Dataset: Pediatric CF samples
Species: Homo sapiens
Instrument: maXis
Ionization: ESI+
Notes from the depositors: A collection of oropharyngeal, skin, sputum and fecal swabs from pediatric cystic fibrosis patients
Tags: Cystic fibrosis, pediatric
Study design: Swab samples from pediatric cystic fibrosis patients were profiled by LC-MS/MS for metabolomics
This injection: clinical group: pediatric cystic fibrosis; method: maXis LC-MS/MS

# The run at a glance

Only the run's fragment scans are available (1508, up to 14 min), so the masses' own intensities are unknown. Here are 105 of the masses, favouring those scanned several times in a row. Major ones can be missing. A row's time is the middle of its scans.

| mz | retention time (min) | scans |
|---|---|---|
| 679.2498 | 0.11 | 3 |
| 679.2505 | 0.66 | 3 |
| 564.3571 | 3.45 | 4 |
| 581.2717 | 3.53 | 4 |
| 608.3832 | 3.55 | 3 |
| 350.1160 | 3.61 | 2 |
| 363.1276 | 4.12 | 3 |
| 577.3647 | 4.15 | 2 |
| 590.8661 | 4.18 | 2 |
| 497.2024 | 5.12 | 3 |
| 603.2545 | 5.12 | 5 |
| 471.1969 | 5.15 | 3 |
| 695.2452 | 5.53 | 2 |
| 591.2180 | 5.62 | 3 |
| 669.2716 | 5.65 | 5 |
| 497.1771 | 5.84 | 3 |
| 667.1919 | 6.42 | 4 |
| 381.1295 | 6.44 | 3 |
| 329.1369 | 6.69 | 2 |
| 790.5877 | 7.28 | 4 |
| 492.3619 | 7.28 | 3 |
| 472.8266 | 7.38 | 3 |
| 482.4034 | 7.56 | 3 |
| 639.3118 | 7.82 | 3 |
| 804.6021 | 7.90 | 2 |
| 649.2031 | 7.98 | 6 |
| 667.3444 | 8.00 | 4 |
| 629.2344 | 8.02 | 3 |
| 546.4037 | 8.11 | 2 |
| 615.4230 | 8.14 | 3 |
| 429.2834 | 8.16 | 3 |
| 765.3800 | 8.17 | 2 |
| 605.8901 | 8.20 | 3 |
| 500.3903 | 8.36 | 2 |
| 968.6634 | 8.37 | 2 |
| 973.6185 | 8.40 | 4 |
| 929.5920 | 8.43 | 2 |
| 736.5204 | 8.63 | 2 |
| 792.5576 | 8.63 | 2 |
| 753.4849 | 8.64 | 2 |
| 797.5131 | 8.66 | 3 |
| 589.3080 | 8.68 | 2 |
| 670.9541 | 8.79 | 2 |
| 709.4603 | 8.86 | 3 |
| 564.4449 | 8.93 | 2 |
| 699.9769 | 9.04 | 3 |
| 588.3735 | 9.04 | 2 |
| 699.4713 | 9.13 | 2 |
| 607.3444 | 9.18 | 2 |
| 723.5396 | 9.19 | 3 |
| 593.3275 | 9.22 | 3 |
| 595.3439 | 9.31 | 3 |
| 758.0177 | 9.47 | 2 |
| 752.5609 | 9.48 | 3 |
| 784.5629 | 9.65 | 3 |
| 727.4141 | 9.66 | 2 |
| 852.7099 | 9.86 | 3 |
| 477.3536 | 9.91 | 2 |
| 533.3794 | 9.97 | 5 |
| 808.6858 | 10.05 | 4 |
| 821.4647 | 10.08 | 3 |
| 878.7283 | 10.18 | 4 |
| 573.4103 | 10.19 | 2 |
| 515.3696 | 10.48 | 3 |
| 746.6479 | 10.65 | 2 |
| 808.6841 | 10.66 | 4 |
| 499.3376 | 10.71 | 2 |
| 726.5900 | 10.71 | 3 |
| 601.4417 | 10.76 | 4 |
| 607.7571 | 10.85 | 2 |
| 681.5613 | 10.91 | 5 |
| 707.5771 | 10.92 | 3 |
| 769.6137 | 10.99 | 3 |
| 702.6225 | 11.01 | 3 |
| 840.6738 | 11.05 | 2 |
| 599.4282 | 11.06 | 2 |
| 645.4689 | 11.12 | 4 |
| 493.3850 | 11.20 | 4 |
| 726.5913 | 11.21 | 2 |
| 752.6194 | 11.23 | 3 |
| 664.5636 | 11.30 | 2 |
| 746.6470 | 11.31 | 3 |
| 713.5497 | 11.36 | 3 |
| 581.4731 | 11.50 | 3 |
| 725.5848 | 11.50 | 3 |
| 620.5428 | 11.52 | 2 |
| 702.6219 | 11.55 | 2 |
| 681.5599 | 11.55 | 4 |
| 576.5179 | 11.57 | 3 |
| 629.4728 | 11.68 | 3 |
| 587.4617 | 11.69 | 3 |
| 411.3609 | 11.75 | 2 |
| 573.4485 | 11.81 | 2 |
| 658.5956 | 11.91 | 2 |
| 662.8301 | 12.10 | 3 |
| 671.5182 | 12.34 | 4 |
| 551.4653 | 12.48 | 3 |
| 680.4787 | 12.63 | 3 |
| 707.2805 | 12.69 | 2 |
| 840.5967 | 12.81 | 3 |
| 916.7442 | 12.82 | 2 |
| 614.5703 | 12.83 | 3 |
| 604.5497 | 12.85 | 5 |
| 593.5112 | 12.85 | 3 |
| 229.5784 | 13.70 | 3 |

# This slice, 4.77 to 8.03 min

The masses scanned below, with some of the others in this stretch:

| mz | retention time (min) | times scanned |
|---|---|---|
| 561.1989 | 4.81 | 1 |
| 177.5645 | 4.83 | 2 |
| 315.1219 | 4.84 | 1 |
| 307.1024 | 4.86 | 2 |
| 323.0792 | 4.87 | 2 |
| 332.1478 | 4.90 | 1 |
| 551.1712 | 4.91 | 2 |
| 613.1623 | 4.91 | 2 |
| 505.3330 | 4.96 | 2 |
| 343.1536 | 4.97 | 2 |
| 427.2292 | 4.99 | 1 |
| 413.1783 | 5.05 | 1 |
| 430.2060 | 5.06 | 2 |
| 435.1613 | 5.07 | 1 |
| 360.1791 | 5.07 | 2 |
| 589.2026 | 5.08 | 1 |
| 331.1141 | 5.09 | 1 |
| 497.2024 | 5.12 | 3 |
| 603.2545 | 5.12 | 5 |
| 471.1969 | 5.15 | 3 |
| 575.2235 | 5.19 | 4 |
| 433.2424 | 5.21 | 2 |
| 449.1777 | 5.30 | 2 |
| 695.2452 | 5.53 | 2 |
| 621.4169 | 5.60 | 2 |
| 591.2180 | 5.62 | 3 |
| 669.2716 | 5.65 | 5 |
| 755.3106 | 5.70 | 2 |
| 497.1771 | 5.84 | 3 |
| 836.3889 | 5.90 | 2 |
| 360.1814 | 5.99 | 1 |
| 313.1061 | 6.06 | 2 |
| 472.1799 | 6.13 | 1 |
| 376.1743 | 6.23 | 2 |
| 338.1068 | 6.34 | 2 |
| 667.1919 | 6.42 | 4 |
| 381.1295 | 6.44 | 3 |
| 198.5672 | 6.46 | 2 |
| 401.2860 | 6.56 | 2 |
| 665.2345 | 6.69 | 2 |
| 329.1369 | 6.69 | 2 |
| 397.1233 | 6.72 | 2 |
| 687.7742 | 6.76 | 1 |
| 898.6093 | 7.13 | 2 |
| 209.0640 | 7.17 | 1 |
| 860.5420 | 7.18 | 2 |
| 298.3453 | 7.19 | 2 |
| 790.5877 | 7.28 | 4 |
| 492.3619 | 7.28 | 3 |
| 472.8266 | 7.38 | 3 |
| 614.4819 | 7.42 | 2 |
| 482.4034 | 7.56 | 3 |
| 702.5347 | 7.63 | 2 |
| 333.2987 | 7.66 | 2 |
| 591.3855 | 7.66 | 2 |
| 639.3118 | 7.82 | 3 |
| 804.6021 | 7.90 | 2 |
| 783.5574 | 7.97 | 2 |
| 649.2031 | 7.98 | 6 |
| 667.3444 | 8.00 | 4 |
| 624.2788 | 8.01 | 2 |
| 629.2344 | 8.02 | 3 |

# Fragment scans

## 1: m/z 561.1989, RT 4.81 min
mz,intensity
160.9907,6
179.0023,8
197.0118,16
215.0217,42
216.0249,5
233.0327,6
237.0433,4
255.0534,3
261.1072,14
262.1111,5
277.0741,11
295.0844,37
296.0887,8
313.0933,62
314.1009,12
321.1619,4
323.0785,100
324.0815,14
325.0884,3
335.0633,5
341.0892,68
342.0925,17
Likely formula C29H28F4N2O5 ([M+H]+, ion C29H29F4N2O5+). This scan alone may not settle the call.
Structure candidates for C29H28F4N2O5 [M+H]+, most likely first: COCCCOC(=O)Cc1ccc(C)cc1OCc1cc(-c2ccnc(CN)c2F)c2occ(C(F)(F)F)c2c1: 21%; not listed: 79%

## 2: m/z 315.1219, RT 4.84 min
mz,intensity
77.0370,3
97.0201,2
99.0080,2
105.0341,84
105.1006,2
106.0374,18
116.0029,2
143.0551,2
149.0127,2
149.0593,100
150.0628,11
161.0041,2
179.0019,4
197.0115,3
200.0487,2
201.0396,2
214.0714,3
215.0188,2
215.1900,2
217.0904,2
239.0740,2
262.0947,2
[M+H]+ of C18H18O5, probably Diethylene glycol dibenzoate, O=C(OCCOCCOC(=O)c1ccccc1)c1ccccc1. This scan alone may not settle the call.
Structure candidates for C18H18O5 [M+H]+, most likely first: Diethylene glycol dibenzoate, O=C(OCCOCCOC(=O)c1ccccc1)c1ccccc1: 87%; not listed: 13%

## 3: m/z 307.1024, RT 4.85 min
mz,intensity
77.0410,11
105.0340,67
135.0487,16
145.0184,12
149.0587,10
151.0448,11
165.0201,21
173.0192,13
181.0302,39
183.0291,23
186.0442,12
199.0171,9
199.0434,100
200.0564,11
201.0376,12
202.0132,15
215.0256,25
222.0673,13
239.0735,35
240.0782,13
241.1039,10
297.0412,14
Formula: undetermined. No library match.

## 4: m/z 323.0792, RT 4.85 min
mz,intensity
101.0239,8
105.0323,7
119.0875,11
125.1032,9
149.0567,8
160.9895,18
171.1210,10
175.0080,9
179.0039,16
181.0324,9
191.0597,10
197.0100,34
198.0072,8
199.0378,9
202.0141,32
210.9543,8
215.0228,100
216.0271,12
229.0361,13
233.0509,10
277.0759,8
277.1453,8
Low-mass fragments fit 101.0239 C4H5O3+. Ranked ion formulas (unconfirmed): C13H15N4O4S+ 0.13. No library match.

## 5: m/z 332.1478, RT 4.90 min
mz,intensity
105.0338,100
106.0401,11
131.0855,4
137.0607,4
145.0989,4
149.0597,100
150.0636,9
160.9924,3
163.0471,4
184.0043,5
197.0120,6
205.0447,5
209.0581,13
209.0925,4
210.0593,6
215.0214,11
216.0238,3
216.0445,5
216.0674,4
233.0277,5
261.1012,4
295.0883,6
[M+NH4]+ of C18H18O5, probably Diethylene glycol dibenzoate, O=C(OCCOCCOC(=O)c1ccccc1)c1ccccc1. This scan alone may not settle the call.
Structure candidates for C18H18O5 [M+NH4]+, most likely first: Diethylene glycol dibenzoate, O=C(OCCOCCOC(=O)c1ccccc1)c1ccccc1: 78%; not listed: 22%

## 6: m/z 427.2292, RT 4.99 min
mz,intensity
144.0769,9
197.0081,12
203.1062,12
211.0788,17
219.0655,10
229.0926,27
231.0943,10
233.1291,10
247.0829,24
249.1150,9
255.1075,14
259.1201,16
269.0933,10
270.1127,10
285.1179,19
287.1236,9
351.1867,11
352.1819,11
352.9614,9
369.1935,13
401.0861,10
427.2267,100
Tentative composition C20H36NaO8+. Another ion of the same compound would help confirm this.

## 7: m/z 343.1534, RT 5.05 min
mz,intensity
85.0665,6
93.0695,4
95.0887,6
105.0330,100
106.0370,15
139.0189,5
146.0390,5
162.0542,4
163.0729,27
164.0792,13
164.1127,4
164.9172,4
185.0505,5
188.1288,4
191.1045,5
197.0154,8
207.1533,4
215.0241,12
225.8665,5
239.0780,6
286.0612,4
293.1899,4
[M+H]+ of C20H22O5; a weak lead is Di(propylene glycol) dibenzoate, CC(COCC(C)OC(=O)c1ccccc1)OC(=O)c1ccccc1 or something close to it.
Structure candidates for C20H22O5 [M+H]+, most likely first: Di(propylene glycol) dibenzoate, CC(COCC(C)OC(=O)c1ccccc1)OC(=O)c1ccccc1: 43%; 2-(2-benzoyloxypropoxy)propyl benzoate, CC(COC(=O)c1ccccc1)OCC(C)OC(=O)c1ccccc1: 6%; not listed: 51%

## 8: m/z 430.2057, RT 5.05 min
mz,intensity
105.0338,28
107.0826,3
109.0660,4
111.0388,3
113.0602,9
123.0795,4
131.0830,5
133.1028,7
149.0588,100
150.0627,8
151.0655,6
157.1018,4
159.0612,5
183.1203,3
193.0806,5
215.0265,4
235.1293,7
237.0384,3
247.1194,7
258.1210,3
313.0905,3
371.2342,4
Likely formula C20H28O9 ([M+NH4]+, ion C20H32NO9+). This scan alone may not settle the call.

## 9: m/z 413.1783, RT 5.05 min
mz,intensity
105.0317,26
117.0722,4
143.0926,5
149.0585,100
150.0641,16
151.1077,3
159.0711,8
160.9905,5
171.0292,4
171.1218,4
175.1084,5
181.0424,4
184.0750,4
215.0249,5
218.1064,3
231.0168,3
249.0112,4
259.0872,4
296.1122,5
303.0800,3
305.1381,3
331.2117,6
Comes out with scan 8, and the two masses fit one molecule, C20H28O9, as [M+NH4]+ there and [M+H]+ here. That would make the ion C20H29O9+.

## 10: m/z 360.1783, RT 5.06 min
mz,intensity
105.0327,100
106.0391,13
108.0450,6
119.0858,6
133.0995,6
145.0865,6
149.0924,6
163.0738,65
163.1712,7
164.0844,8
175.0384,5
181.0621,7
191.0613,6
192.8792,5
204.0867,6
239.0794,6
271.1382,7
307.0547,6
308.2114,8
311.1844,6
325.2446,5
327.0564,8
Tentative composition C20H26NO5+. This scan alone may not settle the call.

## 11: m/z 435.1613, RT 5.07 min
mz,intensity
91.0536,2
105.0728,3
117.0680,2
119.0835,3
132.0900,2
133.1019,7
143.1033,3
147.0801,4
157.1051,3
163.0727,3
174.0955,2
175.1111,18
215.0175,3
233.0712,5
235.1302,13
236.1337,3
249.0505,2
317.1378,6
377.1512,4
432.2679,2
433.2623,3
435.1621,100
Elutes with scan 8, and the two masses fit one molecule, C20H28O9, as [M+NH4]+ there and [M+Na]+ here. The ion is then C20H28NaO9+.

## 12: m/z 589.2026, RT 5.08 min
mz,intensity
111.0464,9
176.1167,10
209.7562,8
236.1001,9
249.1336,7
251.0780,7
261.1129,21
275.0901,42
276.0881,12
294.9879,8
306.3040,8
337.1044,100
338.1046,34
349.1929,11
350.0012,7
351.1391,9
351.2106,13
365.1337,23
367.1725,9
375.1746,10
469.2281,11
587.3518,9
Fragment formulas: 365.1337 C20H22NaO5+, 275.0901 C15H15O5+. Tentative composition C31H34NaO10+.

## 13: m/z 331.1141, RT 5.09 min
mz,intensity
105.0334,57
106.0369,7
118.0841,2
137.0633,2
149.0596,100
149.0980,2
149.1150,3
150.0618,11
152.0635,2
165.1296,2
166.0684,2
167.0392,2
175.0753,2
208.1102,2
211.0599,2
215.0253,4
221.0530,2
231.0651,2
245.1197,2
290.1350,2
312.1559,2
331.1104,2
Tentative composition C16H20NaO6+. This scan alone may not settle the call.

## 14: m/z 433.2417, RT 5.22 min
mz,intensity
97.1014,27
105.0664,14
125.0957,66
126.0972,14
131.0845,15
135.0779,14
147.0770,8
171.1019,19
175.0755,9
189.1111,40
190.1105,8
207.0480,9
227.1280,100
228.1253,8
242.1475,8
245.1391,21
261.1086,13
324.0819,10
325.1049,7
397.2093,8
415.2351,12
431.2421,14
Assigned ions: 227.1280 C12H19O4+, 189.1111 C9H17O4+, 171.1019 C9H15O3+, 131.0845 C10H11+, 125.0957 C8H13O+, 97.1014 C7H13+. Tentative composition C21H37O9+.

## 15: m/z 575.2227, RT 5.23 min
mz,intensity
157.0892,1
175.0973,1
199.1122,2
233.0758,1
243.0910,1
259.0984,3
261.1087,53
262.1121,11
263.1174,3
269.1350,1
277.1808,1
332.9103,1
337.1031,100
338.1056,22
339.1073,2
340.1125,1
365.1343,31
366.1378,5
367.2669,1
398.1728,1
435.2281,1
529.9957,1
Fragments: 365.1343 C20H22NaO5+, 337.1031 C18H18NaO5+, 261.1087 C13H18NaO4+. Likely formula C31H36O9 ([M+Na]+, ion C31H36NaO9+).

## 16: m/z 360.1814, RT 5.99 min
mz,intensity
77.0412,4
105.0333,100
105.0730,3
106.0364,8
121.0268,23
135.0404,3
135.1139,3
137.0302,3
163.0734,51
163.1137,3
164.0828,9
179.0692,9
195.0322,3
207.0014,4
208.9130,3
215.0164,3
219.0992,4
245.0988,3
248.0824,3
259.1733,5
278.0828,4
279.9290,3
Fragments: 179.0692 C10H11O3+, 105.0333 C7H5O+. [M+NH4]+ of C20H22O5; a weak lead is Di(propylene glycol) dibenzoate, CC(COCC(C)OC(=O)c1ccccc1)OC(=O)c1ccccc1 or something close to it.
Structure candidates for C20H22O5 [M+NH4]+, most likely first: Di(propylene glycol) dibenzoate, CC(COCC(C)OC(=O)c1ccccc1)OC(=O)c1ccccc1: 17%; 2-(2-benzoyloxypropoxy)propyl benzoate, CC(COC(=O)c1ccccc1)OCC(C)OC(=O)c1ccccc1: 16%; 3-(3-benzoyloxypropoxy)propyl benzoate, O=C(OCCCOCCCOC(=O)c1ccccc1)c1ccccc1: 4%; not listed: 63%

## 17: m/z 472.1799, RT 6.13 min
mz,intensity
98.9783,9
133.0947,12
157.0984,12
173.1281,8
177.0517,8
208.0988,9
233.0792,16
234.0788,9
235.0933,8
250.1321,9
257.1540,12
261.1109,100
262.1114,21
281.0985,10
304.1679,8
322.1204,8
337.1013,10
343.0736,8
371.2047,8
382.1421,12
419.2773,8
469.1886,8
Low-mass fragments fit 173.1281 C8H17N2O2+. Formula: undetermined. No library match.

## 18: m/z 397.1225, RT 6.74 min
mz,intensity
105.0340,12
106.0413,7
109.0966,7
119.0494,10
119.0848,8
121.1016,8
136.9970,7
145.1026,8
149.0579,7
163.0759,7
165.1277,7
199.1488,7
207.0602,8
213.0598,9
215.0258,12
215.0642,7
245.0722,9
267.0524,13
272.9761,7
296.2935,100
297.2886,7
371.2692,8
Low-mass fragments fit 165.1277 C11H17O+, 121.1016 C9H13+, 119.0848 C9H11+. Formula: undetermined. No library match.

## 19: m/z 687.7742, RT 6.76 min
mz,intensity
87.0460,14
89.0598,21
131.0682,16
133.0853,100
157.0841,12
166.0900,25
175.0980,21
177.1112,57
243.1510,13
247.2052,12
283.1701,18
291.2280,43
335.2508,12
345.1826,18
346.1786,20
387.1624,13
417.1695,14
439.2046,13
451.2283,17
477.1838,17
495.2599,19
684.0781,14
Low-mass fragments fit 89.0598 C4H9O2+. Often a marker: 89.0598 (polyethylene glycol unit); isomers are possible. Formula: undetermined. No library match.

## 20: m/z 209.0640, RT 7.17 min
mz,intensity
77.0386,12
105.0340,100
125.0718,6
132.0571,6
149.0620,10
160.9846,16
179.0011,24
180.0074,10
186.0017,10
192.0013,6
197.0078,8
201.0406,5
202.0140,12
Possibly a dimer of the ion at 105.0340. Low-mass fragments fit 77.0386 C6H5+. Ranked ion formulas (unconfirmed): C7H13O7+ 0.08. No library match.

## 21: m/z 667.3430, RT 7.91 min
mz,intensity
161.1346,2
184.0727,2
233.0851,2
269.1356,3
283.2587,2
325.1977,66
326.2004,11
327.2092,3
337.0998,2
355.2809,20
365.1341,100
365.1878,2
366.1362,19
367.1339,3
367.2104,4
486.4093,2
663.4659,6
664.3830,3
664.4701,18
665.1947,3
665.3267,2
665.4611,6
Ranked ion formulas (unconfirmed): C36H52NaO10+ 0.20. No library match.

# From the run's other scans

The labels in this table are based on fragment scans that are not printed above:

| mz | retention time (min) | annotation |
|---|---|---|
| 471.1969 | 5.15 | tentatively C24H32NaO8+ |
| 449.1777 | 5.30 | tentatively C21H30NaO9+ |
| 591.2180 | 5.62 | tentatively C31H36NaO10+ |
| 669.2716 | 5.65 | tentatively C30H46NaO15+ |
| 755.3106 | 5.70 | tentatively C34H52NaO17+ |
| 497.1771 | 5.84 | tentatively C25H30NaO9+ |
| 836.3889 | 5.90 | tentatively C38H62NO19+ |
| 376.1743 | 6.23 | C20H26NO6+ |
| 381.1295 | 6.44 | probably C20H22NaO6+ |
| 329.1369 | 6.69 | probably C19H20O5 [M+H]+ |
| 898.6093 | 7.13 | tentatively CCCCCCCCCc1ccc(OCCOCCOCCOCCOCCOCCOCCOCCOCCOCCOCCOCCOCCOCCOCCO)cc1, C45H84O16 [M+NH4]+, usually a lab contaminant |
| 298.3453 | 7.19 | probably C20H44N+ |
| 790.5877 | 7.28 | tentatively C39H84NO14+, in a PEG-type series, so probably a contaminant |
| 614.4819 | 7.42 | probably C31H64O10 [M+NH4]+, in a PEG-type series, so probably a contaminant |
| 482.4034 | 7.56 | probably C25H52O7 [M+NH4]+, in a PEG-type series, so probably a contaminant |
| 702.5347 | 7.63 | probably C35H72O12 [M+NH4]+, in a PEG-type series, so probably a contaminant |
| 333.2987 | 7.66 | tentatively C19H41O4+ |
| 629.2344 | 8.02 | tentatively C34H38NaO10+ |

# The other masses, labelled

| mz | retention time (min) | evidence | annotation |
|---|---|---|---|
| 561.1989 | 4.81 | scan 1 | probably C29H28F4N2O5 [M+H]+ |
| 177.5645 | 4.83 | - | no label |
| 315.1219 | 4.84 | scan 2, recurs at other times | likely Diethylene glycol dibenzoate, C18H18O5 [M+H]+, usually a lab contaminant (perhaps background, or a peak's tail) |
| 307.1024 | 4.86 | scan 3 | no label |
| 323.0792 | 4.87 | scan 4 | no label |
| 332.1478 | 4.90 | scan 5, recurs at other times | likely Diethylene glycol dibenzoate, C18H18O5 [M+NH4]+, usually a lab contaminant (perhaps background, or a peak's tail) |
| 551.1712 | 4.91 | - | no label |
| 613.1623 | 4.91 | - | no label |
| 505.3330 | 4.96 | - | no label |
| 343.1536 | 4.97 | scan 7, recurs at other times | tentatively Di(propylene glycol) dibenzoate or an isomer, C20H22O5 [M+H]+, usually a lab contaminant (perhaps background, or a peak's tail) |
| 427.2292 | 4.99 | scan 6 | tentatively C20H36NaO8+ |
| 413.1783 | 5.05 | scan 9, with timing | probably [M+H]+ of the molecule that gives 430.2060 (C20H28O9) |
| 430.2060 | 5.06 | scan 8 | probably C20H28O9 [M+NH4]+ |
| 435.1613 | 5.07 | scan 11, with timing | probably [M+Na]+ of the molecule that gives 430.2060 (C20H28O9) |
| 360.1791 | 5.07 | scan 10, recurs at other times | tentatively C20H26NO5+ (perhaps background, or a peak's tail) |
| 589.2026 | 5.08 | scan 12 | tentatively C31H34NaO10+ |
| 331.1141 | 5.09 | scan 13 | tentatively C16H20NaO6+ |
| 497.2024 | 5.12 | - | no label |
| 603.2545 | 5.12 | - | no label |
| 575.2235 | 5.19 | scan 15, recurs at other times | probably C31H36O9 [M+Na]+ (perhaps background, or a peak's tail) |
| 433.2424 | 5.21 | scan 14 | tentatively C21H37O9+ |
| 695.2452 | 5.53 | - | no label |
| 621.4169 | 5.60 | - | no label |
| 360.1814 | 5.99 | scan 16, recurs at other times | tentatively Di(propylene glycol) dibenzoate or an isomer, C20H22O5 [M+NH4]+, usually a lab contaminant (perhaps background, or a peak's tail) |
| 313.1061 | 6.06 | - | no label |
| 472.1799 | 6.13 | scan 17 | no label |
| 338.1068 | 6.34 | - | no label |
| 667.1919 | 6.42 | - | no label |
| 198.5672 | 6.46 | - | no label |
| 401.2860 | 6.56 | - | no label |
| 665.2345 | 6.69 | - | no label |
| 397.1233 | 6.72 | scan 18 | no label |
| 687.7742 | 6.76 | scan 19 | no label |
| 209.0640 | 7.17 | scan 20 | no label |
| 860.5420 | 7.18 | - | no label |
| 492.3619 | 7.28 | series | probably a PEG-type polymer or detergent, one of a series 44.026 Da apart in neutral mass |
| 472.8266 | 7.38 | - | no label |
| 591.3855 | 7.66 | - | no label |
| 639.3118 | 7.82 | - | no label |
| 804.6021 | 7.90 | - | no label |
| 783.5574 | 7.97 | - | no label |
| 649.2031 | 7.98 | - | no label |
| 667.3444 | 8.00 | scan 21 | no label |
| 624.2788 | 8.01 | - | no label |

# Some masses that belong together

- At 5.06 min, 3 masses probably come from one molecule, C20H28O9: 430.2060 [M+NH4]+, 413.1783 [M+H]+ and 435.1613 [M+Na]+.